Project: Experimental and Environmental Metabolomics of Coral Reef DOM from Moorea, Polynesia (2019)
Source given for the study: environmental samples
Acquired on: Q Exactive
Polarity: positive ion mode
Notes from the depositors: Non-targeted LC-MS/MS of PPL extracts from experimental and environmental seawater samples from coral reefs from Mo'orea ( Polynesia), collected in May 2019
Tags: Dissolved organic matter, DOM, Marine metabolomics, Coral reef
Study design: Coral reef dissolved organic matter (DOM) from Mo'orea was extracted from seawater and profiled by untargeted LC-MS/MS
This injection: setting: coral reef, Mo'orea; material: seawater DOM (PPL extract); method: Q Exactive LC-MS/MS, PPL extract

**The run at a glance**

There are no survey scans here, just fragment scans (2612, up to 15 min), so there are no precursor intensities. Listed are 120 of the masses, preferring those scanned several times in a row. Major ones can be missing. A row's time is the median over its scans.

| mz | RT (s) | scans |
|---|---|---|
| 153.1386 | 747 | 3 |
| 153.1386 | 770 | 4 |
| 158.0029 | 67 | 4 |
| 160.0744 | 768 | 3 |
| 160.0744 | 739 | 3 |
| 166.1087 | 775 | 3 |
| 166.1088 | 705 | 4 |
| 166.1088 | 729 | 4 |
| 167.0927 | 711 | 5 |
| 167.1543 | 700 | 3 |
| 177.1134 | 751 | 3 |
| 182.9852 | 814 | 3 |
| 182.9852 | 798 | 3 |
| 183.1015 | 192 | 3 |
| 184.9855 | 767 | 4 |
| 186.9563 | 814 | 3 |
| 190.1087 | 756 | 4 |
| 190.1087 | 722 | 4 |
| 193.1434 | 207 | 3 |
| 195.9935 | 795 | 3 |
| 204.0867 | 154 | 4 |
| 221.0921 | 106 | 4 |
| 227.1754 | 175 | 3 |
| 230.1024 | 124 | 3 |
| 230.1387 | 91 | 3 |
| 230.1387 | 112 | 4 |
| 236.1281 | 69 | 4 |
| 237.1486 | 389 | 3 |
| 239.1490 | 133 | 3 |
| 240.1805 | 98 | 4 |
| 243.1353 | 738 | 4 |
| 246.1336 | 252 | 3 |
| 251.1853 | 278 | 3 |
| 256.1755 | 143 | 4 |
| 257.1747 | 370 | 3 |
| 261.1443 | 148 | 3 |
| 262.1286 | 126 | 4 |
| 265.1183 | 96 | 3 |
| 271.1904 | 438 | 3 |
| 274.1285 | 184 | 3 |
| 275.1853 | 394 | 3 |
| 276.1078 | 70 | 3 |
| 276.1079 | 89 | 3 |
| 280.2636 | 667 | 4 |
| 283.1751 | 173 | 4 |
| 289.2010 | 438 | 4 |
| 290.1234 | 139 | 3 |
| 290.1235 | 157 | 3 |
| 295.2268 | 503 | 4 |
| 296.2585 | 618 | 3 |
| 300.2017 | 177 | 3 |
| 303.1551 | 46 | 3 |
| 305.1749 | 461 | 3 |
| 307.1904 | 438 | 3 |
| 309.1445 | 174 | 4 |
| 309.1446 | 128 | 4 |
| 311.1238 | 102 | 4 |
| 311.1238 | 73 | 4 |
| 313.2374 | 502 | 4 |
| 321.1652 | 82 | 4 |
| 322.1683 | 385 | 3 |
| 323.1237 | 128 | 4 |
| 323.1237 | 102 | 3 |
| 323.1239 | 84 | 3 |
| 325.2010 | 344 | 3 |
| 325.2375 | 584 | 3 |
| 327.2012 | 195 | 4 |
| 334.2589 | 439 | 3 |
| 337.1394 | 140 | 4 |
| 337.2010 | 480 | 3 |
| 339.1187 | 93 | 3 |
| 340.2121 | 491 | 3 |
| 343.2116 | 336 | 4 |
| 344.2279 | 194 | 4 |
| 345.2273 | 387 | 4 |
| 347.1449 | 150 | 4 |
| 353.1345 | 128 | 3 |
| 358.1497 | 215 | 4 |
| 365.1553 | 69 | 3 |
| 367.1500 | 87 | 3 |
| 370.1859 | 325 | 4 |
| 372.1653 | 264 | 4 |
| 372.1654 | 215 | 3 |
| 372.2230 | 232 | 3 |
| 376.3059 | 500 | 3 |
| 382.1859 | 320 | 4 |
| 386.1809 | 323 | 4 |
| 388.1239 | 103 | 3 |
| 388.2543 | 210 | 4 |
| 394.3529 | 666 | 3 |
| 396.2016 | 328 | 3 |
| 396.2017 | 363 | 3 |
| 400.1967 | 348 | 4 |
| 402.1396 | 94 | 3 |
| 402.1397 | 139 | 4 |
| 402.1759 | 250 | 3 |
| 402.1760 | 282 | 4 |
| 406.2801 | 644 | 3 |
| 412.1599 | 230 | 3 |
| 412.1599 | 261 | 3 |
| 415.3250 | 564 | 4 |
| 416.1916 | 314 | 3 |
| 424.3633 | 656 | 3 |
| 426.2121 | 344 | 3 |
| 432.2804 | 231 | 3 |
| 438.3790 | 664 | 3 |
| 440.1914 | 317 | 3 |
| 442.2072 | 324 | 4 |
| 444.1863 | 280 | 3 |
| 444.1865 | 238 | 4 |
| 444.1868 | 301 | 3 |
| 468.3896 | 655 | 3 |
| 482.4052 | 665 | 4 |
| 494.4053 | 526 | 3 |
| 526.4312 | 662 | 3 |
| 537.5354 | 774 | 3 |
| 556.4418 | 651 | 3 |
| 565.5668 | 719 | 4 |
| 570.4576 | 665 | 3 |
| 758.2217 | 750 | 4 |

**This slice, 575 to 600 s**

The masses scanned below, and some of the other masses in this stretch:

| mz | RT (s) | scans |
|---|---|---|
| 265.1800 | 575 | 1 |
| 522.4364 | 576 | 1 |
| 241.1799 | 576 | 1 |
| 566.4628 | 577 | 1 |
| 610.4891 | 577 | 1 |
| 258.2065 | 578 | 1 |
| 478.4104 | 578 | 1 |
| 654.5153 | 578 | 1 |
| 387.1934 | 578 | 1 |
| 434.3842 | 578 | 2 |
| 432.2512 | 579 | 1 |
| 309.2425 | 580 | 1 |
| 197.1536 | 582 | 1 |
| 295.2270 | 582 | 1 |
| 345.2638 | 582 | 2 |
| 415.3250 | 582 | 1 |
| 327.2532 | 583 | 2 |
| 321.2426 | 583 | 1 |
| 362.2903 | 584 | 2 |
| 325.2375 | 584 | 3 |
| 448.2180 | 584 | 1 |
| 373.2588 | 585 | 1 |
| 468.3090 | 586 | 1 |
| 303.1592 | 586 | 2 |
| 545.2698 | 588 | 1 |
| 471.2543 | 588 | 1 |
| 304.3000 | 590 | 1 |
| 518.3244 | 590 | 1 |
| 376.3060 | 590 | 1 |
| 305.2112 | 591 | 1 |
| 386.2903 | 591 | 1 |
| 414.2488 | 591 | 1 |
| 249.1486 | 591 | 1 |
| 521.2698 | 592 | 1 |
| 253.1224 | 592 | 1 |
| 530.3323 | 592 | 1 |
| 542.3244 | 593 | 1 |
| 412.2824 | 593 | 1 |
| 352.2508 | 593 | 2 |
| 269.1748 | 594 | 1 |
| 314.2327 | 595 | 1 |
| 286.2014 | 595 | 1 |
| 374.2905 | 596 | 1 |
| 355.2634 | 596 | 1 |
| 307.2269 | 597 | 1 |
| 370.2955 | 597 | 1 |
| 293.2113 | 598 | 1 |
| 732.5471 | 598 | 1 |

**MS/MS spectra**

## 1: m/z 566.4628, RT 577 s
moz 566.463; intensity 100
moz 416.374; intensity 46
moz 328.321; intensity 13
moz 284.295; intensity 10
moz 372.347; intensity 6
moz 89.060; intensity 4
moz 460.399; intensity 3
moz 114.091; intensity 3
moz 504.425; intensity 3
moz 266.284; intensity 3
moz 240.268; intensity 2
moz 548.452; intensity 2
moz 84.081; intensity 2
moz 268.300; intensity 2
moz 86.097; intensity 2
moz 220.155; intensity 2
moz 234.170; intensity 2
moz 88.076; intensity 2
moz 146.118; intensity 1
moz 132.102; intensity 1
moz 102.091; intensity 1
Ion formula probably C30H64NO8+.
Possible structures for C30H63NO8 [M+H]+ (probability):
CCCCCCCCCCCCCCN(CCOCCOCCOCCO)CCOCCOCCOCCO (in silico) (0.22)
not listed (0.78)

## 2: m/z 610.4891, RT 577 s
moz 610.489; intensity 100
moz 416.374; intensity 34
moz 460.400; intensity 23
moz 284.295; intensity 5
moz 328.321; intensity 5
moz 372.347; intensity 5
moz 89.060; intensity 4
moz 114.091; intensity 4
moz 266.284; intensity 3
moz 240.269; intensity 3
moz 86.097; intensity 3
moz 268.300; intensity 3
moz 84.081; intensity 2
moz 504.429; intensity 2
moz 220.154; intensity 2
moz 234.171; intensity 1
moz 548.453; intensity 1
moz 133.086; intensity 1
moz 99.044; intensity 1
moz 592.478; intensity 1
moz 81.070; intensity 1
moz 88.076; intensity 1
Ion formula probably C32H68NO9+.
Possible structures for C32H67NO9 [M+H]+ (probability):
CCCCCCCCCCCCCCN(CCOCCOCCOCCO)CCOCCOCCOCCOCCO (in silico) (0.14)
not listed (0.86)

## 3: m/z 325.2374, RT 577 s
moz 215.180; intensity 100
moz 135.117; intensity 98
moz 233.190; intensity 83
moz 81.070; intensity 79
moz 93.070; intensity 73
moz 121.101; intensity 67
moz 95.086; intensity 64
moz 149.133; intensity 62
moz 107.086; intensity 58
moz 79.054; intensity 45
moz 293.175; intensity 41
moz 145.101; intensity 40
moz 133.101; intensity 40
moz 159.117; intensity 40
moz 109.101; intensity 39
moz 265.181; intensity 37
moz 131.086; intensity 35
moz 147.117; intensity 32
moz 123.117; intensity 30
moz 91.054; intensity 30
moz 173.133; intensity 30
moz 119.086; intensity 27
Likely the lipid MG 16:3 (C19H32O4, [M+H]+).

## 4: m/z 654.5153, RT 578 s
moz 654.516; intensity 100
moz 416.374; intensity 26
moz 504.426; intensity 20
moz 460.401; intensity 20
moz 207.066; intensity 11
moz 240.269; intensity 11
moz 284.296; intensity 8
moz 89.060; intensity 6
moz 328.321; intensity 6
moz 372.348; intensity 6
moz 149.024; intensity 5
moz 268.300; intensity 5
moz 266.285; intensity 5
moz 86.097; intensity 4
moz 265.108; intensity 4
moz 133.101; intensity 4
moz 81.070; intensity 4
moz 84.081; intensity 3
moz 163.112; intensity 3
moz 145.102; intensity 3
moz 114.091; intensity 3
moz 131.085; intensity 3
Ion formula probably C34H72NO10+. This ion alone may not settle the call.

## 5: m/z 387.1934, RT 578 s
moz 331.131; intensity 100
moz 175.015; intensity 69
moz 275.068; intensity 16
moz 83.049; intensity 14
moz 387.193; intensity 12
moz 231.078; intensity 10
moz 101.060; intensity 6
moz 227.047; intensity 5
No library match. Ranked ion formulas (unconfirmed): C19H32O6P+, score 0.58; C24H28NaO3+, score 0.08. Neutral losses: C4H8 to 331.131. Small ions: 101.060 C5H9O2+, 83.049 C5H7O+.

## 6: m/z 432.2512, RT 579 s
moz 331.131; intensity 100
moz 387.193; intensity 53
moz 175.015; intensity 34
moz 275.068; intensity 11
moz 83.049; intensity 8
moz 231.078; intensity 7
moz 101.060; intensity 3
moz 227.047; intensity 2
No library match. Ranked ion formulas (unconfirmed): C21H39NO6P+, score 0.59. Under C21H39NO6P+: peaks explained: 387.193 C19H32O6P+, 331.131 C15H24O6P+, 175.015 C6H8O4P+. Neutral losses: C2H7N to 387.193.

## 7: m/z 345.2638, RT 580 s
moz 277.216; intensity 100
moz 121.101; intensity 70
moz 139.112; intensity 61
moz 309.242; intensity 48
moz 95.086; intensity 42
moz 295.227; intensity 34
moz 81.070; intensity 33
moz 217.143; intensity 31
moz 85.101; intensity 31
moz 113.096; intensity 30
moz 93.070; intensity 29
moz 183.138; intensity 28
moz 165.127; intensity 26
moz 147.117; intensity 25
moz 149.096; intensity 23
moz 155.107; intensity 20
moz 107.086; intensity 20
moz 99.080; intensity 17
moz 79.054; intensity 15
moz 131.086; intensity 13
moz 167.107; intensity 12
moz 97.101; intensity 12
A weak lead: FA 18:1;O3 methyl ester, C19H36O5, [M+H]+.

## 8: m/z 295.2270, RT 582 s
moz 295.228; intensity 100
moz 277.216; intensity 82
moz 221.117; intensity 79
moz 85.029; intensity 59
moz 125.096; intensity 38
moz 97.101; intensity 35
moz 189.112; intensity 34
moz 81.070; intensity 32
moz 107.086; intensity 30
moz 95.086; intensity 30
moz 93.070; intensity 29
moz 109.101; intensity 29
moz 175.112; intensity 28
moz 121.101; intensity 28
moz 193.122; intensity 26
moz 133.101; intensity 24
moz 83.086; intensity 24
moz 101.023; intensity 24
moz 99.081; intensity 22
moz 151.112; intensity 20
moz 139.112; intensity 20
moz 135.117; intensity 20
Composition C18H31O3+; not identified further. A better scan would help confirm this.

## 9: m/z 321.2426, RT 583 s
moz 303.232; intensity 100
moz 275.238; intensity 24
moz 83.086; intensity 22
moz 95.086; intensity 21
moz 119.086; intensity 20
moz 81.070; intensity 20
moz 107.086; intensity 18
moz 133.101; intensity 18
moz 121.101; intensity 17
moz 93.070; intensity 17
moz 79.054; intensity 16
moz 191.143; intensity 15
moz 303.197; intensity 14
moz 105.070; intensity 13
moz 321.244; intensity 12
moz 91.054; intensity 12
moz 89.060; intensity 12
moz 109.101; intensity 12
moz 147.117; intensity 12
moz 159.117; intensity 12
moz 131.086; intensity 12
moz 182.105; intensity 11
Tentatively 12,15-Epoxy-13,14-dimethyloctadeca-12,14,16-trienoic acid, CC=Cc1oc(CCCCCCCCCCC(=O)O)c(C)c1C or a related isomer (C20H32O3, [M+H]+).

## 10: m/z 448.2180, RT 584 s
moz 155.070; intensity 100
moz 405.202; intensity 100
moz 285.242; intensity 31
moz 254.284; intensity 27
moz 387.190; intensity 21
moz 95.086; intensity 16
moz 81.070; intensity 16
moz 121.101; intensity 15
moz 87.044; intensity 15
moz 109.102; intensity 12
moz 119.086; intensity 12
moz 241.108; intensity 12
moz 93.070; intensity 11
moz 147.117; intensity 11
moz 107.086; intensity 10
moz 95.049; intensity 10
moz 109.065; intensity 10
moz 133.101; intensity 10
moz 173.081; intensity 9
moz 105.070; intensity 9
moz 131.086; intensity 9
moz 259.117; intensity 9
Tentatively CC1CC(=O)OC(C)CC(=O)OC(C)CC(=O)OC(C)CC(=O)OC(C)CC(=O)O1 or a related isomer (C20H30O10, [M+NH4]+). A better scan would help confirm this.
Possible structures for C20H30O10 [M+NH4]+ (probability):
CC1CC(=O)OC(C)CC(=O)OC(C)CC(=O)OC(C)CC(=O)OC(C)CC(=O)O1 (0.37)
not listed (0.63)

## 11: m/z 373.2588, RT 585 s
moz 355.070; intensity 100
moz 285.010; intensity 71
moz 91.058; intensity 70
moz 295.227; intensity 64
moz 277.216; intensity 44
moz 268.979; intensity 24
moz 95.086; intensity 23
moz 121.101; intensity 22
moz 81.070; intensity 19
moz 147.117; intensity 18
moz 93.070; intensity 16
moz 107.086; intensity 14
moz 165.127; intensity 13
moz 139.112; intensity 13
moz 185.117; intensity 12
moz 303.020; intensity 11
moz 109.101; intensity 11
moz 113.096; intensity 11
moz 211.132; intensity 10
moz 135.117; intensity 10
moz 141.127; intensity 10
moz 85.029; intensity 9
Ion C20H37O6+, likely [M+H]+ of C20H36O6; structure open. A better scan would help confirm this.

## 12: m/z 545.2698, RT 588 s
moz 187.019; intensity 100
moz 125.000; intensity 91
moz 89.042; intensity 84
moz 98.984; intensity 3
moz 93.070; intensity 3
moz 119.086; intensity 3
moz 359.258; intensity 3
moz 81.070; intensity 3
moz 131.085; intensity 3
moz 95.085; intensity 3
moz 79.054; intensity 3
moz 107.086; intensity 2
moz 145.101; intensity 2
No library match. Ranked ion formulas (unconfirmed): C27H46O7PS+, score 0.10.

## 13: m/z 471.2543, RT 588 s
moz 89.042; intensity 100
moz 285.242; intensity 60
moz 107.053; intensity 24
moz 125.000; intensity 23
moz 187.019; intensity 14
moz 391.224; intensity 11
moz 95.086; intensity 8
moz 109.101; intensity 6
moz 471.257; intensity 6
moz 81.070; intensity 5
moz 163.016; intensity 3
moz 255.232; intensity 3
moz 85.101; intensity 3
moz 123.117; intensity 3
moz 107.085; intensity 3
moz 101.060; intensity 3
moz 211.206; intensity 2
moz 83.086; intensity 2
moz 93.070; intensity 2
Ion formula probably C21H44O7PS+.

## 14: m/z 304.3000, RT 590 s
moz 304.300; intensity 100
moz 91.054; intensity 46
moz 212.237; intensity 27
Benzododecinium, CCCCCCCCCCCC[N+](C)(C)Cc1ccccc1 or a close isomer (C21H38N, [M]+). Class: Benzene and substituted derivatives.

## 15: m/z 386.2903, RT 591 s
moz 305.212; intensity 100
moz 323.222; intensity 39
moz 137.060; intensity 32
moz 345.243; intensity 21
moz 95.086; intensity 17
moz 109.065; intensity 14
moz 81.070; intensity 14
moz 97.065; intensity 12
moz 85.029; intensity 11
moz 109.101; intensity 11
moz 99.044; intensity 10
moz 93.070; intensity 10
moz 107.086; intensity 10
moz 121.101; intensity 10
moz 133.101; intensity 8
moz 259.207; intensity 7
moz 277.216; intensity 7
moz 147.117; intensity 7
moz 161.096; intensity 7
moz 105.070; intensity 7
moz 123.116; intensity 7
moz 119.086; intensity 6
Ion C21H40NO5+, likely [M+NH4]+ of C21H36O5; structure open.

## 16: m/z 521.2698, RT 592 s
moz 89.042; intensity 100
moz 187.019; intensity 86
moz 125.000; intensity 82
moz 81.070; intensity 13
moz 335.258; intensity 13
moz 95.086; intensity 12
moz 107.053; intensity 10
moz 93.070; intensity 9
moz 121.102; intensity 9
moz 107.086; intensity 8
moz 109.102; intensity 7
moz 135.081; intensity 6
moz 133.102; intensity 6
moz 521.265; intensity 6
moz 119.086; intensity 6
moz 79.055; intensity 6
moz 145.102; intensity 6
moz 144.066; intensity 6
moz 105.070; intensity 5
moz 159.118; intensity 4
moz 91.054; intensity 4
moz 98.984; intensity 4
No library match. Ranked ion formulas (unconfirmed): C25H46O7PS+, score 0.08. Small ions: 121.102 C9H13+, 107.086 C8H11+, 95.086 C7H11+, 93.070 C7H9+, 81.070 C6H9+.

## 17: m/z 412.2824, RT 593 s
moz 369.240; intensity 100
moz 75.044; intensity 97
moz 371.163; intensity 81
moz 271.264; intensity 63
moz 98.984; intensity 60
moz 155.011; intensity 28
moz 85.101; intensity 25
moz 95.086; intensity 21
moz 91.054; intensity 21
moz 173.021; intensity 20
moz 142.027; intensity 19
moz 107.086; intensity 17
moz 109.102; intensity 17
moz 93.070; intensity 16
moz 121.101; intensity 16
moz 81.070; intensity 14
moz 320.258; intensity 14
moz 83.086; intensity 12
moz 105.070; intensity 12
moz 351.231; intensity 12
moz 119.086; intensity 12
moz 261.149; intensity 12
A weak lead: LPE O-14:0, C19H42NO6P, [M+H]+.

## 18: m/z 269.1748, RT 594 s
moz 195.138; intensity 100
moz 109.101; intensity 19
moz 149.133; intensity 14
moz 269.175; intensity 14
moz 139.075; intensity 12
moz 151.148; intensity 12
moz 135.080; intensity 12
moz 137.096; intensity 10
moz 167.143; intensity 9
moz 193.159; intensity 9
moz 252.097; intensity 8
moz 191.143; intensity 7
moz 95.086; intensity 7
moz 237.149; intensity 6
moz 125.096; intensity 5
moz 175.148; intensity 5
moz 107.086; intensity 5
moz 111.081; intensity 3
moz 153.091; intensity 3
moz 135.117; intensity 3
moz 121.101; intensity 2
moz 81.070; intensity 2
Composition C15H25O4+; not identified further.

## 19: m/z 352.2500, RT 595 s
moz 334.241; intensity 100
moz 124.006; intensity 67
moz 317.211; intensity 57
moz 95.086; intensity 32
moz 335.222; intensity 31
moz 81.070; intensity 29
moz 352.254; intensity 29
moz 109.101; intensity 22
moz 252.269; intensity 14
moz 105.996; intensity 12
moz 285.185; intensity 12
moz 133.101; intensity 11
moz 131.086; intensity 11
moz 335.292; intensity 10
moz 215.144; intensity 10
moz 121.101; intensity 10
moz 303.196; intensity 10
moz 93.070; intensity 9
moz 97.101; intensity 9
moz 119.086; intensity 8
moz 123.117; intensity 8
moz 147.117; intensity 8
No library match. No formula scored well. Small ions: 133.101 C10H13+, 131.086 C10H11+, 109.101 C8H13+, 95.086 C7H11+, 81.070 C6H9+.

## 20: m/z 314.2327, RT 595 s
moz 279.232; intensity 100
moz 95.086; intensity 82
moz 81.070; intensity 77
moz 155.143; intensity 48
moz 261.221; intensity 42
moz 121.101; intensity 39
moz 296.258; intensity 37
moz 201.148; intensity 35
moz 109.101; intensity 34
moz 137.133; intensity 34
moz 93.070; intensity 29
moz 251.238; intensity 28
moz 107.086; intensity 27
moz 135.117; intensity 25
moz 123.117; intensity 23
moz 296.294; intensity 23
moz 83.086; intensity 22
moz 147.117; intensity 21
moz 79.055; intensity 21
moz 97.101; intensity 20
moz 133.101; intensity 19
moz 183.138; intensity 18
Ion C17H32NO4+, likely [M+NH4]+ of C17H28O4; structure open.

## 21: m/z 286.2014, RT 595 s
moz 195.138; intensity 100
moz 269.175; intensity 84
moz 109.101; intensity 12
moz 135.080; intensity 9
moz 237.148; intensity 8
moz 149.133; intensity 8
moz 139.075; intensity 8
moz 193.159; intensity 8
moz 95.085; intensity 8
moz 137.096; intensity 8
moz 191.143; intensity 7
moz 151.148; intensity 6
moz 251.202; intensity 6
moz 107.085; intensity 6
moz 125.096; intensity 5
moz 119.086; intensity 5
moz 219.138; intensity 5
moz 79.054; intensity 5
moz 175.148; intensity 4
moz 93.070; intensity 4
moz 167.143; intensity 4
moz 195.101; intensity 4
Composition C15H28NO4+; not identified further.

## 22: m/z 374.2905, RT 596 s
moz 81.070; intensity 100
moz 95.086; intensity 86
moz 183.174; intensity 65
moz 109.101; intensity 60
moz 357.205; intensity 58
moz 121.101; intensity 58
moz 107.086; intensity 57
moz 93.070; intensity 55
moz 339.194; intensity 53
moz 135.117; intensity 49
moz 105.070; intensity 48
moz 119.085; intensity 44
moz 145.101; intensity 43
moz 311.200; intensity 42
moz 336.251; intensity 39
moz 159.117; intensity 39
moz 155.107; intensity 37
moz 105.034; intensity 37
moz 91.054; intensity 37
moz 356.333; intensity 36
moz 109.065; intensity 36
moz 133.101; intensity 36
Ion formula probably C20H40NO5+.

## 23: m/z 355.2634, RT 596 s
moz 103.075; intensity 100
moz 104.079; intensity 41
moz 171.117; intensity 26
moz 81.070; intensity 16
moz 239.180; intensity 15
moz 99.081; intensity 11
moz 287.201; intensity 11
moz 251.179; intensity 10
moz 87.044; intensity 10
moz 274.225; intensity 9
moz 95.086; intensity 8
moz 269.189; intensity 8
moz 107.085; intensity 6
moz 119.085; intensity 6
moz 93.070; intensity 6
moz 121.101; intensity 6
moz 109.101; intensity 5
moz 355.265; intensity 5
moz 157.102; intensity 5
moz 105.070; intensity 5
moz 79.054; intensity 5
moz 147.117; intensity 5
Fragment formulas: 171.117 C13H15+, 103.075 C5H11O2+, 81.070 C6H9+. Ion C24H35O2+, likely [M+H]+ of C24H34O2; structure open.

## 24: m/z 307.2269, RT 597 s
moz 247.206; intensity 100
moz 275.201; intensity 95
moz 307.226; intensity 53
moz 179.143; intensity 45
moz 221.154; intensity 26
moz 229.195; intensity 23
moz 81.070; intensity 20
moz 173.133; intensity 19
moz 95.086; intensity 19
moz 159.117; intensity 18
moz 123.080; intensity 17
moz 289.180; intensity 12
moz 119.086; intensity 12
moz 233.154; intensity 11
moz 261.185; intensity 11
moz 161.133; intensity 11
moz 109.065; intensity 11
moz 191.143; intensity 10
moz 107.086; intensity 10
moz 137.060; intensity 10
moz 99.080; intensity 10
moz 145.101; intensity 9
Fragment formulas: 275.201 C18H27O2+, 247.206 C17H27O+, 179.143 C12H19O+. Composition C19H31O3+; not identified further.

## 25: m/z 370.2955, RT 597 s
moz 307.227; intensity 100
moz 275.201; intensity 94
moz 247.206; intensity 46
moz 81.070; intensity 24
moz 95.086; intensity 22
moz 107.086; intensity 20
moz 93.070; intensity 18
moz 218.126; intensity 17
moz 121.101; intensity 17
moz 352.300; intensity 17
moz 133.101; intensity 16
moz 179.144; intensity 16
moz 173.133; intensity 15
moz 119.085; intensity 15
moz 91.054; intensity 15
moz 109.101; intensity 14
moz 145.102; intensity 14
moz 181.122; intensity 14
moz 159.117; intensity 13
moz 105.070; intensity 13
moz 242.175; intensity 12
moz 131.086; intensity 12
Ion C21H40NO4+, likely [M+NH4]+ of C21H36O4; structure open.

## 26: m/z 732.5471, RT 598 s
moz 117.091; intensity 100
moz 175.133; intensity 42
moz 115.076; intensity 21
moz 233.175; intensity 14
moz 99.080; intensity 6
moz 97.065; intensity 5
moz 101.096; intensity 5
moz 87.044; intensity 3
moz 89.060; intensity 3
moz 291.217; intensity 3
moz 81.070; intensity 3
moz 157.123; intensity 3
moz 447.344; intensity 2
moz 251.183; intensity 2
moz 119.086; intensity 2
Fragment formulas: 175.133 C9H19O3+, 117.091 C6H13O2+. [M+NH4]+ of C36H74O13; best candidate, uncertain: PPG (12), CC(O)COC(C)COC(C)COC(C)COC(C)COC(C)COC(C)COC(C)COC(C)COC(C)COC(C)COC(C)CO. Class: Organooxygen compounds.
Possible structures for C36H74O13 [M+NH4]+ (probability):
PPG (12), CC(O)COC(C)COC(C)COC(C)COC(C)COC(C)COC(C)COC(C)COC(C)COC(C)COC(C)COC(C)CO (0.68)
OCCCOCCCOCCCOCCCOCCCOCCCOCCCOCCCOCCCOCCCOCCCOCCCO (0.05)
not listed (0.27)

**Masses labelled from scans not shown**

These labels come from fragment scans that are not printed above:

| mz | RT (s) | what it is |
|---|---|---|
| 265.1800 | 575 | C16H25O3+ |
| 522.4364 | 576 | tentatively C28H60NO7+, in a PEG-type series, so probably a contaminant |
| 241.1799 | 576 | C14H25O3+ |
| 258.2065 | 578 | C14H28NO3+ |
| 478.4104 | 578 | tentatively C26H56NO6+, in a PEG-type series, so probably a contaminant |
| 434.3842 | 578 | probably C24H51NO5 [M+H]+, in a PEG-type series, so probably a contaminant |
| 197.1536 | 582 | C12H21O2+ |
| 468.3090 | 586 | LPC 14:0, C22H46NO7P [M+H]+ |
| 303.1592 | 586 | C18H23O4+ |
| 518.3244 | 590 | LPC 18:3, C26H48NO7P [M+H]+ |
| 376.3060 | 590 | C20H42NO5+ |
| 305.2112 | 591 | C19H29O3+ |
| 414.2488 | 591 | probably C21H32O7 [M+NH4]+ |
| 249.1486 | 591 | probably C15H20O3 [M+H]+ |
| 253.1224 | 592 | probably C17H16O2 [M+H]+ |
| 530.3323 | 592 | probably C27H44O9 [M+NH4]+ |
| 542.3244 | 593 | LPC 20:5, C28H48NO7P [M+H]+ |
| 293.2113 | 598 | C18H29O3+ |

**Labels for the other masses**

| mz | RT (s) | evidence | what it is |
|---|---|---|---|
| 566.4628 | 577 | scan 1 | tentatively C30H64NO8+, in a PEG-type series, so probably a contaminant |
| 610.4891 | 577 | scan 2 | tentatively C32H68NO9+, in a PEG-type series, so probably a contaminant |
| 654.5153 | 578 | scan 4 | tentatively C34H72NO10+, in a PEG-type series, so probably a contaminant |
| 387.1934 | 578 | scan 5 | no label |
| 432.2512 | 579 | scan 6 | no label |
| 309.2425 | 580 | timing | probably [M+H-2H2O]+ of the molecule that gives 345.2638 (tentatively FA 18:1;O3 methyl ester) |
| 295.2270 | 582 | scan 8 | probably C18H31O3+ |
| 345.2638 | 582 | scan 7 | tentatively FA 18:1;O3 methyl ester, C19H36O5 [M+H]+ |
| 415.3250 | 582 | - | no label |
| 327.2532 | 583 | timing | probably [M+H-H2O]+ of the molecule that gives 345.2638 (tentatively FA 18:1;O3 methyl ester) |
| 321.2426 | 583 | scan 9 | tentatively 12,15-Epoxy-13,14-dimethyloctadeca-12,14,16-trienoic acid or an isomer, C20H32O3 [M+H]+ |
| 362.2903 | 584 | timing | probably [M+NH4]+ of the molecule that gives 345.2638 (tentatively FA 18:1;O3 methyl ester) |
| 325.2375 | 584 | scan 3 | likely MG 16:3, C19H32O4 [M+H]+ |
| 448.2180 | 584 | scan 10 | tentatively CC1CC(=O)OC(C)CC(=O)OC(C)CC(=O)OC(C)CC(=O)OC(C)CC(=O)O1 or an isomer, C20H30O10 [M+NH4]+, usually a lab contaminant |
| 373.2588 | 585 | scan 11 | probably C20H36O6 [M+H]+ |
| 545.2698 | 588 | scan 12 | no label |
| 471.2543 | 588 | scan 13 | tentatively C21H44O7PS+ |
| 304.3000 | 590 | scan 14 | Benzododecinium or an isomer, C21H38N [M]+, usually a lab contaminant |
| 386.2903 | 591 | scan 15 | probably C21H36O5 [M+NH4]+ |
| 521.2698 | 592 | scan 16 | no label |
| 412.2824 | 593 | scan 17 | tentatively LPE O-14:0, C19H42NO6P [M+H]+ |
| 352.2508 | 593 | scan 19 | no label |
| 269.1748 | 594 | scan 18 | C15H25O4+ |
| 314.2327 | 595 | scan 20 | probably C17H28O4 [M+NH4]+ |
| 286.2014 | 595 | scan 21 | C15H28NO4+ |
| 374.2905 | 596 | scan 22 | tentatively C20H40NO5+ |
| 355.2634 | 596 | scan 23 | probably C24H34O2 [M+H]+ |
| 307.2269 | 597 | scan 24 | C19H31O3+ |
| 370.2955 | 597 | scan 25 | probably C21H36O4 [M+NH4]+ |
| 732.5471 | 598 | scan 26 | tentatively PPG (12), C36H74O13 [M+NH4]+, usually a lab contaminant |

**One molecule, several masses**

- At 582 s, 4 masses probably come from one molecule, tentatively FA 18:1;O3 methyl ester (C19H36O5): 345.2638 [M+H]+, 362.2903 [M+NH4]+, 327.2532 [M+H-H2O]+ and 309.2425 [M+H-2H2O]+.